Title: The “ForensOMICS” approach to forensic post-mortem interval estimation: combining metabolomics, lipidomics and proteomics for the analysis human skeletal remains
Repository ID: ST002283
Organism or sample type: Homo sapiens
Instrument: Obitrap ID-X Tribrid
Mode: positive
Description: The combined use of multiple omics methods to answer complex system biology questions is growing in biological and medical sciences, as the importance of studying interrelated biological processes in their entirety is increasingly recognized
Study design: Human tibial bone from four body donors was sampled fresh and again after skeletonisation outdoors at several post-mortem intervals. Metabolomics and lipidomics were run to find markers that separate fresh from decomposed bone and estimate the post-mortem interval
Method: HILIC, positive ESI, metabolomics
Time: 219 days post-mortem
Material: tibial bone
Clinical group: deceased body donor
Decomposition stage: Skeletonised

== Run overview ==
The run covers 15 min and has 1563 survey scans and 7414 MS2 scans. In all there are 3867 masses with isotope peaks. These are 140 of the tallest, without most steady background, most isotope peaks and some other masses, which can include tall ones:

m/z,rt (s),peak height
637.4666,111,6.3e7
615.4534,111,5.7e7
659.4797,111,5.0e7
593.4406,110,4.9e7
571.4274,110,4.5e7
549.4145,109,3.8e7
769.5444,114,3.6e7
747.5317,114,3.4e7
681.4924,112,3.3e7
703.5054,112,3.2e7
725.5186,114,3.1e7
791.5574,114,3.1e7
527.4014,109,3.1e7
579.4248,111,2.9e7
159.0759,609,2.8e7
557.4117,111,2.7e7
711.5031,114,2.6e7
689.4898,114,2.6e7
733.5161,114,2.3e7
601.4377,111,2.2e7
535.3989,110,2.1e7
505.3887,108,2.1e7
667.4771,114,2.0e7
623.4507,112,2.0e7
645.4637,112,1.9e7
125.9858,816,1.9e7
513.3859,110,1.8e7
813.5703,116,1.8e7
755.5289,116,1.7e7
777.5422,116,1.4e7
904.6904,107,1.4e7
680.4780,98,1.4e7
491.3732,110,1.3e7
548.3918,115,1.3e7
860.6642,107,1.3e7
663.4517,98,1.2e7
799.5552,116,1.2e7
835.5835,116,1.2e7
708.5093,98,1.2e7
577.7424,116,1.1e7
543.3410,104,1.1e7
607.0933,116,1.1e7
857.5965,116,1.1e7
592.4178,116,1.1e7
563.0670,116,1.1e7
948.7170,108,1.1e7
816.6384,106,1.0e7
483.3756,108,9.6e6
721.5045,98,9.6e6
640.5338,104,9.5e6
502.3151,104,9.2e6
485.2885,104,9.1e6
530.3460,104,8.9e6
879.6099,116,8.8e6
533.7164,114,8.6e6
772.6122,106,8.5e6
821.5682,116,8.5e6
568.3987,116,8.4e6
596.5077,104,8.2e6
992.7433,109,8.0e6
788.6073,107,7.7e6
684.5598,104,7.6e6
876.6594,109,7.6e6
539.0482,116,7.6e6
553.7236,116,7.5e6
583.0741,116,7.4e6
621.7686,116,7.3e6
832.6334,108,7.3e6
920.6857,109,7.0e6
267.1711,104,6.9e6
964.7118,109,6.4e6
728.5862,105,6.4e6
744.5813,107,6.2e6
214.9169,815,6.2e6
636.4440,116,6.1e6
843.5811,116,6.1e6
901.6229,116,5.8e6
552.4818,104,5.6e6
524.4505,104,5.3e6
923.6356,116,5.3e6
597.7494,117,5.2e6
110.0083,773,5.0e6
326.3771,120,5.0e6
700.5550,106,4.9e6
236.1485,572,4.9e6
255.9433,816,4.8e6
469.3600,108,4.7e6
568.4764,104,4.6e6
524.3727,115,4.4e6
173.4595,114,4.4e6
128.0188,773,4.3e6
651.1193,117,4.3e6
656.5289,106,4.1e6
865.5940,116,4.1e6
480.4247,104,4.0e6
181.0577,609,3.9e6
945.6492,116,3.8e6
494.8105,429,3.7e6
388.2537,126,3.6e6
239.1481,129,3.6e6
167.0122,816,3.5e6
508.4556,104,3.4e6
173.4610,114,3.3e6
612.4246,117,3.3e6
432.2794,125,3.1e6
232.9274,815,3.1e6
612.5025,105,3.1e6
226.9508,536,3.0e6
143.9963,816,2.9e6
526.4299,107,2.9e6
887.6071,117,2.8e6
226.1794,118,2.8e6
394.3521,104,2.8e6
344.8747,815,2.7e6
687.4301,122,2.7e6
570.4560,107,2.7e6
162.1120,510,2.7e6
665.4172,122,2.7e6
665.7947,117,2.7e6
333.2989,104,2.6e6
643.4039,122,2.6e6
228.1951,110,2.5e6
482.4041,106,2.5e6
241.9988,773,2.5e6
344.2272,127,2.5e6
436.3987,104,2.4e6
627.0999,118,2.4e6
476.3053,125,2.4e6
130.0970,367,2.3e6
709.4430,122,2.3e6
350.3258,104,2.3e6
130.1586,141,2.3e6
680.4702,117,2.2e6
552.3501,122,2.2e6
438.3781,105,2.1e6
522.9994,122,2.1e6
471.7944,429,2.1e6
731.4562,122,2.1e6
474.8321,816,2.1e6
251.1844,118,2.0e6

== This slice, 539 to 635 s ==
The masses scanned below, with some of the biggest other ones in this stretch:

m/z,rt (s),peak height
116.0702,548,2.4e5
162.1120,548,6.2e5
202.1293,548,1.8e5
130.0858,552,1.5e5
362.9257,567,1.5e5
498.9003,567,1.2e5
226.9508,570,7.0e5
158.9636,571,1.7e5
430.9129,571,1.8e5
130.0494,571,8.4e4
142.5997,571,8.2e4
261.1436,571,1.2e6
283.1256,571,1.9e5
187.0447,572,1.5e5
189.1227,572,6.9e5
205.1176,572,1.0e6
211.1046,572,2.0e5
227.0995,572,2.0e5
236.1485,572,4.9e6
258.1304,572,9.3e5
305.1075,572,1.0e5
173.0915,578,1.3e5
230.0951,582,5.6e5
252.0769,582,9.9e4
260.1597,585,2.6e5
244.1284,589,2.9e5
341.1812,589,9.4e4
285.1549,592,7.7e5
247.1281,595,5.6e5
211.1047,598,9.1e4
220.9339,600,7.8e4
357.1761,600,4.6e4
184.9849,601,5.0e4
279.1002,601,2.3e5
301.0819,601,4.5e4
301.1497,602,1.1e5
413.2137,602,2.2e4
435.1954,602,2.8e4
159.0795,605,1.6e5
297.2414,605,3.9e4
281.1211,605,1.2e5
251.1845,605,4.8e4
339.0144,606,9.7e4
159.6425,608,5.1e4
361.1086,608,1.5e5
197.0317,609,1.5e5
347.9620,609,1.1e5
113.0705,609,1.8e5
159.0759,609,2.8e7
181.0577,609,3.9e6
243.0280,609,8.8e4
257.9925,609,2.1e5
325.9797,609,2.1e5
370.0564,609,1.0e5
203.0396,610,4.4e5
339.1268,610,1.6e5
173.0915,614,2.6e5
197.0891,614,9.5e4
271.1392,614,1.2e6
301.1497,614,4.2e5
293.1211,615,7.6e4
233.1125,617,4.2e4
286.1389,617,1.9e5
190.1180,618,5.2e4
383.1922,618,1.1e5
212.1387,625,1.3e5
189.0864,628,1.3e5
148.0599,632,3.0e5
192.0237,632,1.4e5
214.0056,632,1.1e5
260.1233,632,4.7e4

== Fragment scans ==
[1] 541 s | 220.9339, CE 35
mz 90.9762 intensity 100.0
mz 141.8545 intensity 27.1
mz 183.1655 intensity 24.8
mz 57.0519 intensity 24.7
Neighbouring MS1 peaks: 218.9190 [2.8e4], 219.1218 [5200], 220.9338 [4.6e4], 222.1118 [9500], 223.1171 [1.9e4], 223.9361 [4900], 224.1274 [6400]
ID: Likely inorganic or metal-containing ion.

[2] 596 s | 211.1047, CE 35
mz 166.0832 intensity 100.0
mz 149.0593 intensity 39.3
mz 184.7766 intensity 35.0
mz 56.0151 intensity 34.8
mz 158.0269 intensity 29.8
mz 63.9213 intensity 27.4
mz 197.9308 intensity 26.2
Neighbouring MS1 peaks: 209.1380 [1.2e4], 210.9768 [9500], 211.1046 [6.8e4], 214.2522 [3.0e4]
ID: Best ion formula, uncertain: C8H16N2NaO3+. A better scan would help confirm this. Much of the strong signal is not assigned to this ion.

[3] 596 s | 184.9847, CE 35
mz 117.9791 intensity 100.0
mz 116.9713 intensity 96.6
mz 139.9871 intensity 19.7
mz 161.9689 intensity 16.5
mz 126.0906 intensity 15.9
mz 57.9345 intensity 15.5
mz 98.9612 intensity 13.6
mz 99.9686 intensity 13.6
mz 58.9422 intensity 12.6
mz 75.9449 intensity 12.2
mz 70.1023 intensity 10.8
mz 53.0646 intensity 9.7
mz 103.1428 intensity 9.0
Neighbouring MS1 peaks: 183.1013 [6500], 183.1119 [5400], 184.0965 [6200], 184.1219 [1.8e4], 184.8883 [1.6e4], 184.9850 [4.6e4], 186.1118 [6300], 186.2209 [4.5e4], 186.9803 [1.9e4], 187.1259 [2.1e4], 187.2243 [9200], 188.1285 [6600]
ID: Likely inorganic or metal-containing ion.

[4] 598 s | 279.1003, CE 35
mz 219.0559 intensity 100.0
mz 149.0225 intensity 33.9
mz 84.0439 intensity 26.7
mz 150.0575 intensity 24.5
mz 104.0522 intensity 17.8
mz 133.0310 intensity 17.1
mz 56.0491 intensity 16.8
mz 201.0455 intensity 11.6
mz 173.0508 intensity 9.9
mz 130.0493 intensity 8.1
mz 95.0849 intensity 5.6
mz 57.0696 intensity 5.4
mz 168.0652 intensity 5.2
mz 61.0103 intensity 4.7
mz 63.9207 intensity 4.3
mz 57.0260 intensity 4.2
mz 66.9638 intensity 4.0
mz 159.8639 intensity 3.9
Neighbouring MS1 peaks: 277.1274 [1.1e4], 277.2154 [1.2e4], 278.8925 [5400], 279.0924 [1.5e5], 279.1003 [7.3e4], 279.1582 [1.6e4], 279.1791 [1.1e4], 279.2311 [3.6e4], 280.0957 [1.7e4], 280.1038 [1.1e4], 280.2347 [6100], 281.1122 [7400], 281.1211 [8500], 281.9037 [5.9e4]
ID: No confident match or formula. The spectrum may be mixed.

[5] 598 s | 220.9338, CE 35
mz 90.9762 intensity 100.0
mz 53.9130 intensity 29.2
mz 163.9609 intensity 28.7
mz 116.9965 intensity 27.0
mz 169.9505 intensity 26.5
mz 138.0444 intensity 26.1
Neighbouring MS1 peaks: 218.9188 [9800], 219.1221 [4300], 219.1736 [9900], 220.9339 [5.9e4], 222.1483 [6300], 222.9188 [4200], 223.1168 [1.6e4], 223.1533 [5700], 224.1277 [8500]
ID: Likely inorganic or metal-containing ion.

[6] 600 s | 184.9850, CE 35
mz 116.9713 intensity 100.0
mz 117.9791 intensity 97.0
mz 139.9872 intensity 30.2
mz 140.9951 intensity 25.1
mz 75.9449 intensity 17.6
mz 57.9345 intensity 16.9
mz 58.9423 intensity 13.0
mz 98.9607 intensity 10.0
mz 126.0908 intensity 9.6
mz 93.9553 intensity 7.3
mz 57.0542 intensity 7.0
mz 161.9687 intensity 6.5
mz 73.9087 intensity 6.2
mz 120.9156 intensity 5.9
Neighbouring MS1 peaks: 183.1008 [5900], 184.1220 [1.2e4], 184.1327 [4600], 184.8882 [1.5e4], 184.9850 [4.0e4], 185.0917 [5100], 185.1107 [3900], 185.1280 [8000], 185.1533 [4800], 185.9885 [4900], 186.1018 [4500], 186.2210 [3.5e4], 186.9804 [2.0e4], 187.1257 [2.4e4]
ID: Likely inorganic or metal-containing ion.

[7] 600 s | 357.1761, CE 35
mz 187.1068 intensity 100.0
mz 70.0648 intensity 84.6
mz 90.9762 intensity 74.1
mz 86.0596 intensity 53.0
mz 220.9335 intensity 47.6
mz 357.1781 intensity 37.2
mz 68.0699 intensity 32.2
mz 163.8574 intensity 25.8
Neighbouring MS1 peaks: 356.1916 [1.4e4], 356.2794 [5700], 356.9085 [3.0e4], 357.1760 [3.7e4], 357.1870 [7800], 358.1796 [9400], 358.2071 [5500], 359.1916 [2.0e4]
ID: C15H25N4O6+; most likely C15H24N4O6 as [M+H]+. No structure assigned. A better scan would help confirm this. The spectrum may be mixed.
Candidates for C15H24N4O6 [M+H]+, with the chance of each: CC(NC(=O)C1CCCN1C(=O)CNC(=O)C1CC(O)CN1)C(=O)O (in silico), p=0.16 | something else, p=0.84
Assigned peaks: 70.0648 C4H8N+ | 86.0596 C4H8NO+ | 187.1068 C8H15N2O3+ | 357.1781 C15H25N4O6+ precursor

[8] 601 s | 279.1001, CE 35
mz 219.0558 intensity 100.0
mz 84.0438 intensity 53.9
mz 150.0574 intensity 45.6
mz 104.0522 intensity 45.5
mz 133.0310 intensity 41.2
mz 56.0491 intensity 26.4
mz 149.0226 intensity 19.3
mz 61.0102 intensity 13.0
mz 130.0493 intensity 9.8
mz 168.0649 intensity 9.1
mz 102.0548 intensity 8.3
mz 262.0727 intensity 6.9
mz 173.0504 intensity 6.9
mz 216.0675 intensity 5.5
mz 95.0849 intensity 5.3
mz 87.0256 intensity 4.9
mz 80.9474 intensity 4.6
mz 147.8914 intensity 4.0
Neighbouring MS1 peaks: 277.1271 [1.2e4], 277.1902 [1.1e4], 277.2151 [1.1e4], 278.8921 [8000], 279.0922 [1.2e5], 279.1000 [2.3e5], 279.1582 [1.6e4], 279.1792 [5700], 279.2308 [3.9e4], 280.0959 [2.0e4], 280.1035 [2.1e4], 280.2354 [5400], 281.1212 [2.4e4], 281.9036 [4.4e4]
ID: Losses from the precursor: C5H7NO3 to 150.0574.

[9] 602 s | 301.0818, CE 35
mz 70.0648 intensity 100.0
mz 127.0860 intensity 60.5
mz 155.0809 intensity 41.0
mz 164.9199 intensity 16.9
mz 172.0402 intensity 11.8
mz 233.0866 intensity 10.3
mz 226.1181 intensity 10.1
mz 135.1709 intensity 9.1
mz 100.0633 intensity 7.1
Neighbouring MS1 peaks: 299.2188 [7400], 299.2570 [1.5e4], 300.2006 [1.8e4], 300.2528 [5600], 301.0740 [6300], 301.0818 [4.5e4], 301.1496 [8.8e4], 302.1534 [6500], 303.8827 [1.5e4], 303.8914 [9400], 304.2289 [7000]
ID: Likely gamma-Glutamylmethionine, CSCCC(NC(=O)CCC(N)C(=O)O)C(=O)O (C10H18N2O5S, [M+Na]+). This ion alone may not settle the call. The spectrum may be mixed.
Assigned peaks: 70.0648 C4H8N+ | 127.0860 C6H11N2O+ | 155.0809 C7H11N2O2+ | 172.0402 C5H11NNaO2S+

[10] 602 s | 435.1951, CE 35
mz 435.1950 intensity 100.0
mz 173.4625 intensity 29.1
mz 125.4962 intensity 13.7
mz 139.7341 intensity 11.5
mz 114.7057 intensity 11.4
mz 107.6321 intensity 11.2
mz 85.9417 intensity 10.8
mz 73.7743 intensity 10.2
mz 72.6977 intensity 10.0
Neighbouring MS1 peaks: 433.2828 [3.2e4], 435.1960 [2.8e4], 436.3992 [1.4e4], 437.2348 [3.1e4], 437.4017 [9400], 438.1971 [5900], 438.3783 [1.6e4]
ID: Best ion formula, uncertain: C17H28N6NaO6+. This ion alone may not settle the call.

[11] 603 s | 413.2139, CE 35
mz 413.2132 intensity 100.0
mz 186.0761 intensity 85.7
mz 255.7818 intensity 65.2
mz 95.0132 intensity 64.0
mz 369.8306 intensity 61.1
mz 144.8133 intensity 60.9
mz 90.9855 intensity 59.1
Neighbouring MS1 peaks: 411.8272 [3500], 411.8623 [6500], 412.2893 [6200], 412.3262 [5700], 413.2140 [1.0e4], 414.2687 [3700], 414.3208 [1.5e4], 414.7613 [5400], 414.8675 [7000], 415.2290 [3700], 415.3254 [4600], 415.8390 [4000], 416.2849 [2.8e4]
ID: Best ion formula, uncertain: C17H29N6O6+. A better scan would help confirm this.

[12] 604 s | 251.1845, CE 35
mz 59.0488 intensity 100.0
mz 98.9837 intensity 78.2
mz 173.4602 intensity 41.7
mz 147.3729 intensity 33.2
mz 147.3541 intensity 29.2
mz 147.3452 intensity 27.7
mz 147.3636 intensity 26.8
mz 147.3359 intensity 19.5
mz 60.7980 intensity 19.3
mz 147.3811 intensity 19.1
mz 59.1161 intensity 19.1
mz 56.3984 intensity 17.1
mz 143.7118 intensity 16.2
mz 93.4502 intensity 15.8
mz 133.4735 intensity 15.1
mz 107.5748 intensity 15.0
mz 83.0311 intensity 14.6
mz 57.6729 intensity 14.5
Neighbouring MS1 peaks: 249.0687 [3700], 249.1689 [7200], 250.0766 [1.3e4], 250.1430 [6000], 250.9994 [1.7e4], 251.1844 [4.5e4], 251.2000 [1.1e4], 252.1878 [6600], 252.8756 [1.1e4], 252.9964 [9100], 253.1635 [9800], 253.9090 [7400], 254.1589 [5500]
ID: Best ion formula, uncertain: C12H27O5+. Much of the strong signal is not assigned to this ion.

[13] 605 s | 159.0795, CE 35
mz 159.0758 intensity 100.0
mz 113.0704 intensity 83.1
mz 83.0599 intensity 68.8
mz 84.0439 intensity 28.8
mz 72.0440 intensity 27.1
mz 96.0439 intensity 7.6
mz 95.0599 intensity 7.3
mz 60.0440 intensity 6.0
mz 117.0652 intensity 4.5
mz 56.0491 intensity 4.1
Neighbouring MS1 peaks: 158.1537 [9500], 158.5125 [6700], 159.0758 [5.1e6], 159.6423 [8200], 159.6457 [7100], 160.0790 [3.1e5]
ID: Unassigned. The spectrum may be mixed.

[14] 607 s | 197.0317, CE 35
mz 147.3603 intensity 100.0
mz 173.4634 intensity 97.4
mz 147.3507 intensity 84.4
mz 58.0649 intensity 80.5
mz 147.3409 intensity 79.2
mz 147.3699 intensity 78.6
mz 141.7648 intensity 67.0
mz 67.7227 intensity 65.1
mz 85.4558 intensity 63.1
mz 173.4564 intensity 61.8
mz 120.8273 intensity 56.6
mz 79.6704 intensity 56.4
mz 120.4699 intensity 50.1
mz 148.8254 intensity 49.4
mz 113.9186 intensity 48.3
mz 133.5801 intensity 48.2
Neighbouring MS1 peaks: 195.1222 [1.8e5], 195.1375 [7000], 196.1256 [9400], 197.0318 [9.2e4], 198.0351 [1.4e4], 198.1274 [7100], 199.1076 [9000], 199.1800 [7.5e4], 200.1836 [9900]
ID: Ion formula C6H10KN2O3+; adduct and structure open. This ion alone may not settle the call. Much of the strong signal is not assigned to this ion.

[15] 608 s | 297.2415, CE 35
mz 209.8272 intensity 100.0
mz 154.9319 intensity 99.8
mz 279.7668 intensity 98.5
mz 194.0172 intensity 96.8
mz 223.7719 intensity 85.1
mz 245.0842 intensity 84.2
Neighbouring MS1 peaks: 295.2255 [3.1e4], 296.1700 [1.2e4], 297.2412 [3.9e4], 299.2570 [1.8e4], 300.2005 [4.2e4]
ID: Ion formula C18H33O3+; adduct and structure open. A better scan would help confirm this. Much of the strong signal is not assigned to this ion.

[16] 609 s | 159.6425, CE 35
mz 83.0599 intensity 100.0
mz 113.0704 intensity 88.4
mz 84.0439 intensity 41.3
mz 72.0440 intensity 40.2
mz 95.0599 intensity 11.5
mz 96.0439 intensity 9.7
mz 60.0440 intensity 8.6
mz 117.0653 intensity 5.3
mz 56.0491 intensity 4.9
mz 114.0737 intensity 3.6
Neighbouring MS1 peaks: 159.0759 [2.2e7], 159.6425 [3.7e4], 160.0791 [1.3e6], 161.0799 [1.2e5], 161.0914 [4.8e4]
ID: Not annotated. The spectrum may be mixed.

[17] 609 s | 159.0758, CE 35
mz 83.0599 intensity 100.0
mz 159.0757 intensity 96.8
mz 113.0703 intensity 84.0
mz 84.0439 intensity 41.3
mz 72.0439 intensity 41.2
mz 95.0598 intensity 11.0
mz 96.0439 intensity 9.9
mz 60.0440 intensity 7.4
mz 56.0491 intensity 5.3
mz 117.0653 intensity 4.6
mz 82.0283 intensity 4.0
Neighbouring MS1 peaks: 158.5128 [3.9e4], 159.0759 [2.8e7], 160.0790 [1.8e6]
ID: Comes out with scan 14, and together they fit one molecule, C6H10N2O3, as [M+K]+ there and [M+H]+ here. C6H10N2O3, seen as [M+H]+. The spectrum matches 5-hydroxyectoine, CC1=NC(C(=O)O)C(O)CN1 (MSI level 2).
Assigned peaks: 56.0491 C3H6N+ | 60.0440 C2H6NO+ | 72.0439 C3H6NO+ | 83.0599 C4H7N2+ | 84.0439 C4H6NO+ | 95.0598 C5H7N2+ | 96.0439 C5H6NO+ | 113.0703 C5H9N2O+ | 117.0653 C4H9N2O2+ | 159.0757 C6H11N2O3+ precursor

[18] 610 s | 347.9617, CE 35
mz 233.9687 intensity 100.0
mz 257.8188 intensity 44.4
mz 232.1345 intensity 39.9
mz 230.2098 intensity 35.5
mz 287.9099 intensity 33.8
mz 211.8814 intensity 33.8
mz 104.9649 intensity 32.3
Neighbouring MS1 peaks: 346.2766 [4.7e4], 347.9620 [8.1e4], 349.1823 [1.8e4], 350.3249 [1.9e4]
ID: Likely inorganic or metal-containing ion.

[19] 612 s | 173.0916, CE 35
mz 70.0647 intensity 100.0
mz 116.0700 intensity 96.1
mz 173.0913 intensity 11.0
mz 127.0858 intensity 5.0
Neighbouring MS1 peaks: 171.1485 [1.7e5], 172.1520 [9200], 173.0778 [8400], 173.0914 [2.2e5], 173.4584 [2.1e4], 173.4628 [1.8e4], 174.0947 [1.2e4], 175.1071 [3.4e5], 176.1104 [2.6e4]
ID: Ion formula C7H13N2O3+; adduct and structure open. Likely class: Carboxylic acids and derivatives. Possibly formed in the source.
Assigned peaks: 70.0647 C4H8N+ | 116.0700 C5H10NO2+ | 127.0858 C6H11N2O+ | 173.0913 C7H13N2O3+ precursor

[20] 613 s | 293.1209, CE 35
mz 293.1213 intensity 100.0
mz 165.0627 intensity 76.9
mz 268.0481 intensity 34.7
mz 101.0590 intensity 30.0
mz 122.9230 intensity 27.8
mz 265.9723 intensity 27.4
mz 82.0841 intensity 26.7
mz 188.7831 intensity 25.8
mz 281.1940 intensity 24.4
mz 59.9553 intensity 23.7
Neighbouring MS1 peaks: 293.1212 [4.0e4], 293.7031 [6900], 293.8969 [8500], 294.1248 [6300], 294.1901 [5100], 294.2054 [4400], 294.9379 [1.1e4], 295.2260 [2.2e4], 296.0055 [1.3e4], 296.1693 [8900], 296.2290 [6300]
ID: Ion formula C11H18N4NaO4+; adduct and structure open. This ion alone may not settle the call.

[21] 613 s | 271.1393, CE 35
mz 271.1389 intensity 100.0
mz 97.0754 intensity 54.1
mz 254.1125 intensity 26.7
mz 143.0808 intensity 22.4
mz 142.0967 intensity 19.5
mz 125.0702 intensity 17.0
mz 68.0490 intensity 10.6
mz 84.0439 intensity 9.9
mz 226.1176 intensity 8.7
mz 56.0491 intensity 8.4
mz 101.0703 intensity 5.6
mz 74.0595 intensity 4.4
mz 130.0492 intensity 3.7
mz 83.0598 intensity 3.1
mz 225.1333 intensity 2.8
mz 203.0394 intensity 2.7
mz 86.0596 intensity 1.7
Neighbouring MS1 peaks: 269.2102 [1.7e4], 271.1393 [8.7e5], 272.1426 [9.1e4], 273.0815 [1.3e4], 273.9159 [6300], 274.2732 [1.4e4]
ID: C11H19N4O4+; most likely C11H18N4O4 as [M+H]+. No structure assigned. Likely class: Carboxylic acids and derivatives.
Candidates for C11H18N4O4 [M+H]+, with the chance of each: CC1=NC(C(=O)NC(CCC(N)=O)C(=O)O)CCN1 (in silico), p=0.19 | CN1C(=N)CCC1C(=O)NC(CCC(N)=O)C(=O)O (in silico), p=0.03 | something else, p=0.78
Assigned peaks: 56.0491 C3H6N+ | 68.0490 C4H6N+ | 74.0595 C3H8NO+ | 83.0598 C4H7N2+ | 84.0439 C4H6NO+ | 97.0754 C5H9N2+ | 101.0703 C4H9N2O+ | 125.0702 C6H9N2O+ | 130.0492 C5H8NO3+ | 142.0967 C6H12N3O+ | 143.0808 C6H11N2O2+ | 225.1333 C10H17N4O2+ | 226.1176 C10H16N3O3+ | 254.1125 C11H16N3O4+ | 271.1389 C11H19N4O4+ precursor

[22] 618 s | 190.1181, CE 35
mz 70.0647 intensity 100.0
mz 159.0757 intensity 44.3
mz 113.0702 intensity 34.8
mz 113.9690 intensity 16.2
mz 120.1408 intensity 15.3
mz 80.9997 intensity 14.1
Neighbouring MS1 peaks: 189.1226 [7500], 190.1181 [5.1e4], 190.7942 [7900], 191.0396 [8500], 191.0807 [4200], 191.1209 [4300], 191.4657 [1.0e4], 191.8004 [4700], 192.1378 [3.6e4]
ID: C7H16N3O3+; most likely C7H15N3O3 as [M+H]+. No structure assigned.
Assigned peaks: 70.0647 C4H8N+ | 113.0702 C5H9N2O+ | 159.0757 C6H11N2O3+

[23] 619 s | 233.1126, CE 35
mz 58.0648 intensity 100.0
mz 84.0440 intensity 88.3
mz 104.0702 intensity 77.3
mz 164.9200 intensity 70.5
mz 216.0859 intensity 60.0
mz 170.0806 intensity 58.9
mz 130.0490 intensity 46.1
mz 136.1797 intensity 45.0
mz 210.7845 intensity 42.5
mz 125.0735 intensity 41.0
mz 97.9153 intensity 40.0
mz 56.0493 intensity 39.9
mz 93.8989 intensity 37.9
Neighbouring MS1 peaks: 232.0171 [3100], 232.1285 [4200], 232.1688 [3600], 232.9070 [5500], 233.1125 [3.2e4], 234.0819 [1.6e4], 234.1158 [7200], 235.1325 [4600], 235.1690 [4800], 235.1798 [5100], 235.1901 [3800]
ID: Likely gamma-Glutamyl-2-aminobutyric acid, CCC(NC(=O)CCC(N)C(=O)O)C(=O)O (C9H16N2O5, [M+H]+). Likely class: Carboxylic acids and derivatives.
Candidates for C9H16N2O5 [M+H]+, with the chance of each: gamma-Glutamyl-2-aminobutyric acid, CCC(NC(=O)CCC(N)C(=O)O)C(=O)O, p=0.77 | something else, p=0.23
Assigned peaks: 56.0493 C3H6N+ | 58.0648 C3H8N+ | 84.0440 C4H6NO+ | 104.0702 C4H10NO2+ | 130.0490 C5H8NO3+ | 170.0806 C8H12NO3+ | 216.0859 C9H14NO5+

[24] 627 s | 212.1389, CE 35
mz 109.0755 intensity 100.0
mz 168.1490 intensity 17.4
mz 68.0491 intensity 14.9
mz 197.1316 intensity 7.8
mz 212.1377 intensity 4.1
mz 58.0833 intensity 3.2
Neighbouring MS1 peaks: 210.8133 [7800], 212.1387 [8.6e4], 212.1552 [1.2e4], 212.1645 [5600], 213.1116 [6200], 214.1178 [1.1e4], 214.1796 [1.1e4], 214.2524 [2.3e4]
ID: Ion formula C10H18N3O2+; adduct and structure open.
Candidates, with the chance of each: Cc1ncc(CC(C(=O)O)[N+](C)(C)C)[nH]1 as [M]+, p=0.08 | Cn1cncc1CC(C(=O)[O-])[N+](C)(C)C as [M+H]+ (in silico), p=0.06 | Cn1cnc(CC(C(=O)O)[N+](C)(C)C)c1 as [M]+, p=0.05 | CC(CC(=O)O)N(C)CCc1c[nH]cn1 as [M+H]+, p=0.05 | something else, p=0.76
Assigned peaks: 68.0491 C4H6N+ | 109.0755 C6H9N2+ | 168.1490 C9H18N3+ | 212.1377 C10H18N3O2+ precursor

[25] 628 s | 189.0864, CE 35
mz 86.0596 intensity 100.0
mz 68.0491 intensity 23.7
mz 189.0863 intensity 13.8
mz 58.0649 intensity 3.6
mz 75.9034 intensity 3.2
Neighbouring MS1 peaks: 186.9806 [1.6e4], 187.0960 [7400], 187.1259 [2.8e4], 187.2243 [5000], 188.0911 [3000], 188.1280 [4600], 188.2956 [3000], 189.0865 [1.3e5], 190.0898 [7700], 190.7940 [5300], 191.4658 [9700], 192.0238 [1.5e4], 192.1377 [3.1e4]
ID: C7H13N2O4+; most likely C7H12N2O4 as [M+H]+. No structure assigned. Likely class: Carboxylic acids and derivatives.
Candidates for C7H12N2O4 [M+H]+, with the chance of each: O=C(O)CNC(=O)C1CC(O)CN1, p=0.46 | something else, p=0.54
Assigned peaks: 68.0491 C4H6N+ | 86.0596 C4H8NO+ | 189.0863 C7H13N2O4+ precursor

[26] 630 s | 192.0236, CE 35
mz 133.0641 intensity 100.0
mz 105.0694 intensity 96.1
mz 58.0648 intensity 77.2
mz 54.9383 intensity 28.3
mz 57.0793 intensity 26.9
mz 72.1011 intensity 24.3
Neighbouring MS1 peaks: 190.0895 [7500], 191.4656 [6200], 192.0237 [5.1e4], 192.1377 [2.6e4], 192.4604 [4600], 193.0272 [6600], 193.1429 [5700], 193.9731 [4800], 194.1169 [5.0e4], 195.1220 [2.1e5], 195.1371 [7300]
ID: No annotation.

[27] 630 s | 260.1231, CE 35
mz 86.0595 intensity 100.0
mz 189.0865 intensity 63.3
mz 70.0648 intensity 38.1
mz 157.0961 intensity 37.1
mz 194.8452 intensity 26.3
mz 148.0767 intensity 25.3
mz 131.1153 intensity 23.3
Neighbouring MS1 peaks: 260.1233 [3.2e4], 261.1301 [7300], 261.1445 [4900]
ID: C10H18N3O5+; most likely C10H17N3O5 as [M+H]+. No structure assigned. Likely class: Carboxylic acids and derivatives.
Candidates for C10H17N3O5 [M+H]+, with the chance of each: CC(N)C(=O)N1CC(O)CC1C(=O)NCC(=O)O, p=0.25 | something else, p=0.75
Assigned peaks: 70.0648 C4H8N+ | 86.0595 C4H8NO+ | 157.0961 C7H13N2O2+ | 189.0865 C7H13N2O4+

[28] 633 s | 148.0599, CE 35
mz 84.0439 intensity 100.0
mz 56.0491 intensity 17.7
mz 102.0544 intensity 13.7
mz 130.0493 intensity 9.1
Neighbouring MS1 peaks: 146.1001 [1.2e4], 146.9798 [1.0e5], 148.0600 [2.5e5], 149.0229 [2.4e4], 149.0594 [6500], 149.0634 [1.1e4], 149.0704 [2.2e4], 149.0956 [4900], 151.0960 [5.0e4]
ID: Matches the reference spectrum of glutamic acid. Formula C5H9NO4, ion [M+H]+, structure OC(=O)CCC(N)C(=O)O.
Assigned peaks: 56.0491 C3H6N+ | 84.0439 C4H6NO+ | 102.0544 C4H8NO2+ | 130.0493 C5H8NO3+

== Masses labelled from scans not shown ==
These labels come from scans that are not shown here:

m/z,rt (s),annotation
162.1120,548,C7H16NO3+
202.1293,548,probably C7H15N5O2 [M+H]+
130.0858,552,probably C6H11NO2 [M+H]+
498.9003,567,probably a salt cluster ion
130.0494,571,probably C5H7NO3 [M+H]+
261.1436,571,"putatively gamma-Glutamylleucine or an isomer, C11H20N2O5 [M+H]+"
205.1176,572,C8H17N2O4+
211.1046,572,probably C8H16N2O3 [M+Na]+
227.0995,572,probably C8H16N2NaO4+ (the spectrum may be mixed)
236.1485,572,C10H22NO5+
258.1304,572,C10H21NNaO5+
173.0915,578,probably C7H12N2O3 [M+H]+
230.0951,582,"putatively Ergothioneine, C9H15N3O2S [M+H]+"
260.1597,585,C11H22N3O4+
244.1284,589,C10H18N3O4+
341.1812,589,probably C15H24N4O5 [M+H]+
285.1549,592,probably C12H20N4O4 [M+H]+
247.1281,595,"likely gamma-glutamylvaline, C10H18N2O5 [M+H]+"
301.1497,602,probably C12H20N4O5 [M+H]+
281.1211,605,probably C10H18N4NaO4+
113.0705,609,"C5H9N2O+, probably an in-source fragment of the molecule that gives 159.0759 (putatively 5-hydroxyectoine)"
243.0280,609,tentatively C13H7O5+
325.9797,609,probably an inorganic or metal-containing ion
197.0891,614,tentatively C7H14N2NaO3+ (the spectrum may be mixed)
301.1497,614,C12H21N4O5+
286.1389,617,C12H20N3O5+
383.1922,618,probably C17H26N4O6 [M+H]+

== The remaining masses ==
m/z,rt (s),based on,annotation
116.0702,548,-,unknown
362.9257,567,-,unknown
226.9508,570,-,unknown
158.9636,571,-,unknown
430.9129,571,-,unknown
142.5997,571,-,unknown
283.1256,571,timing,probably [M+Na]+ of the molecule that gives 261.1436 (putatively gamma-Glutamylleucine or an isomer)
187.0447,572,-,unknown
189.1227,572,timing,probably [M+H]+ of the molecule that gives 211.1046 (C8H16N2O3)
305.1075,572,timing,probably [M+2Na-H]+ of the molecule that gives 261.1436 (putatively gamma-Glutamylleucine or an isomer)
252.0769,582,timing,probably [M+Na]+ of the molecule that gives 230.0951 (putatively Ergothioneine)
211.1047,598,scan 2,tentatively C8H16N2NaO3+ (the spectrum may be mixed)
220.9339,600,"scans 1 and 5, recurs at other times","probably an inorganic or metal-containing ion (perhaps background, or a peak's tail)"
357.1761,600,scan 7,probably C15H24N4O6 [M+H]+ (the spectrum may be mixed)
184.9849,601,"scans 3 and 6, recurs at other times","probably an inorganic or metal-containing ion (perhaps background, or a peak's tail)"
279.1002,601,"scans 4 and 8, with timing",probably [M+H]+ of the molecule that gives 301.0819 (likely gamma-Glutamylmethionine)
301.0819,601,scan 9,"likely gamma-Glutamylmethionine, C10H18N2O5S [M+Na]+ (the spectrum may be mixed)"
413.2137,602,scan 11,tentatively C17H29N6O6+
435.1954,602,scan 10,tentatively C17H28N6NaO6+
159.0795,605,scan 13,unknown
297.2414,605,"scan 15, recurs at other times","probably C18H33O3+ (the spectrum may be mixed) (perhaps background, or a peak's tail)"
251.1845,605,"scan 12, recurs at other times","tentatively C12H27O5+ (the spectrum may be mixed) (perhaps background, or a peak's tail)"
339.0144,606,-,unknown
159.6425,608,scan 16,unknown
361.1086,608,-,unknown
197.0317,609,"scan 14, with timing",probably [M+K]+ of the molecule that gives 159.0759 (putatively 5-hydroxyectoine)
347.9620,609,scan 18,probably an inorganic or metal-containing ion
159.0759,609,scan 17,"putatively 5-hydroxyectoine, C6H10N2O3 [M+H]+"
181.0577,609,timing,probably [M+Na]+ of the molecule that gives 159.0759 (putatively 5-hydroxyectoine)
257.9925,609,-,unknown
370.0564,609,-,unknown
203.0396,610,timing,probably [M+2Na-H]+ of the molecule that gives 159.0759 (putatively 5-hydroxyectoine)
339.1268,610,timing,probably [2M+Na]+ of the molecule that gives 159.0759 (putatively 5-hydroxyectoine)
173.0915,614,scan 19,C7H13N2O3+
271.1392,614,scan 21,probably C11H18N4O4 [M+H]+
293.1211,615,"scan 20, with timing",probably [M+Na]+ of the molecule that gives 271.1392 (C11H18N4O4)
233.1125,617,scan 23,"likely gamma-Glutamyl-2-aminobutyric acid, C9H16N2O5 [M+H]+"
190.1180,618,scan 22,probably C7H15N3O3 [M+H]+
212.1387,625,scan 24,C10H18N3O2+
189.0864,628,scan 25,probably C7H12N2O4 [M+H]+
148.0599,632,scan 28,"putatively glutamic acid, C5H9NO4 [M+H]+"
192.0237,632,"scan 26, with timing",probably [M+2Na-H]+ of the molecule that gives 148.0599 (putatively glutamic acid)
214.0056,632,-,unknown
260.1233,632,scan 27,probably C10H17N3O5 [M+H]+

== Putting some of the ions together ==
- At 571 s, 3 masses probably come from one molecule, putatively gamma-Glutamylleucine or an isomer (C11H20N2O5): 261.1436 [M+H]+, 283.1256 [M+Na]+ and 305.1075 [M+2Na-H]+.
- At 572 s, 2 masses probably come from one molecule, C8H16N2O3: 211.1046 [M+Na]+ and 189.1227 [M+H]+.
- At 582 s, 2 masses probably come from one molecule, putatively Ergothioneine (C9H15N3O2S): 230.0951 [M+H]+ and 252.0769 [M+Na]+.
- At 601 s, 2 masses probably come from one molecule, likely gamma-Glutamylmethionine (C10H18N2O5S): 301.0819 [M+Na]+ and 279.1002 [M+H]+.
- At 609 s, 6 masses probably come from one molecule, putatively 5-hydroxyectoine (C6H10N2O3): 159.0759 [M+H]+, 181.0577 [M+Na]+, 197.0317 [M+K]+, 203.0396 [M+2Na-H]+, 339.1268 [2M+Na]+ and 113.0705 fragment.
- At 614 s, 2 masses probably come from one molecule, C11H18N4O4: 271.1392 [M+H]+ and 293.1211 [M+Na]+.
- At 632 s, 2 masses probably come from one molecule, putatively glutamic acid (C5H9NO4): 148.0599 [M+H]+ and 192.0237 [M+2Na-H]+.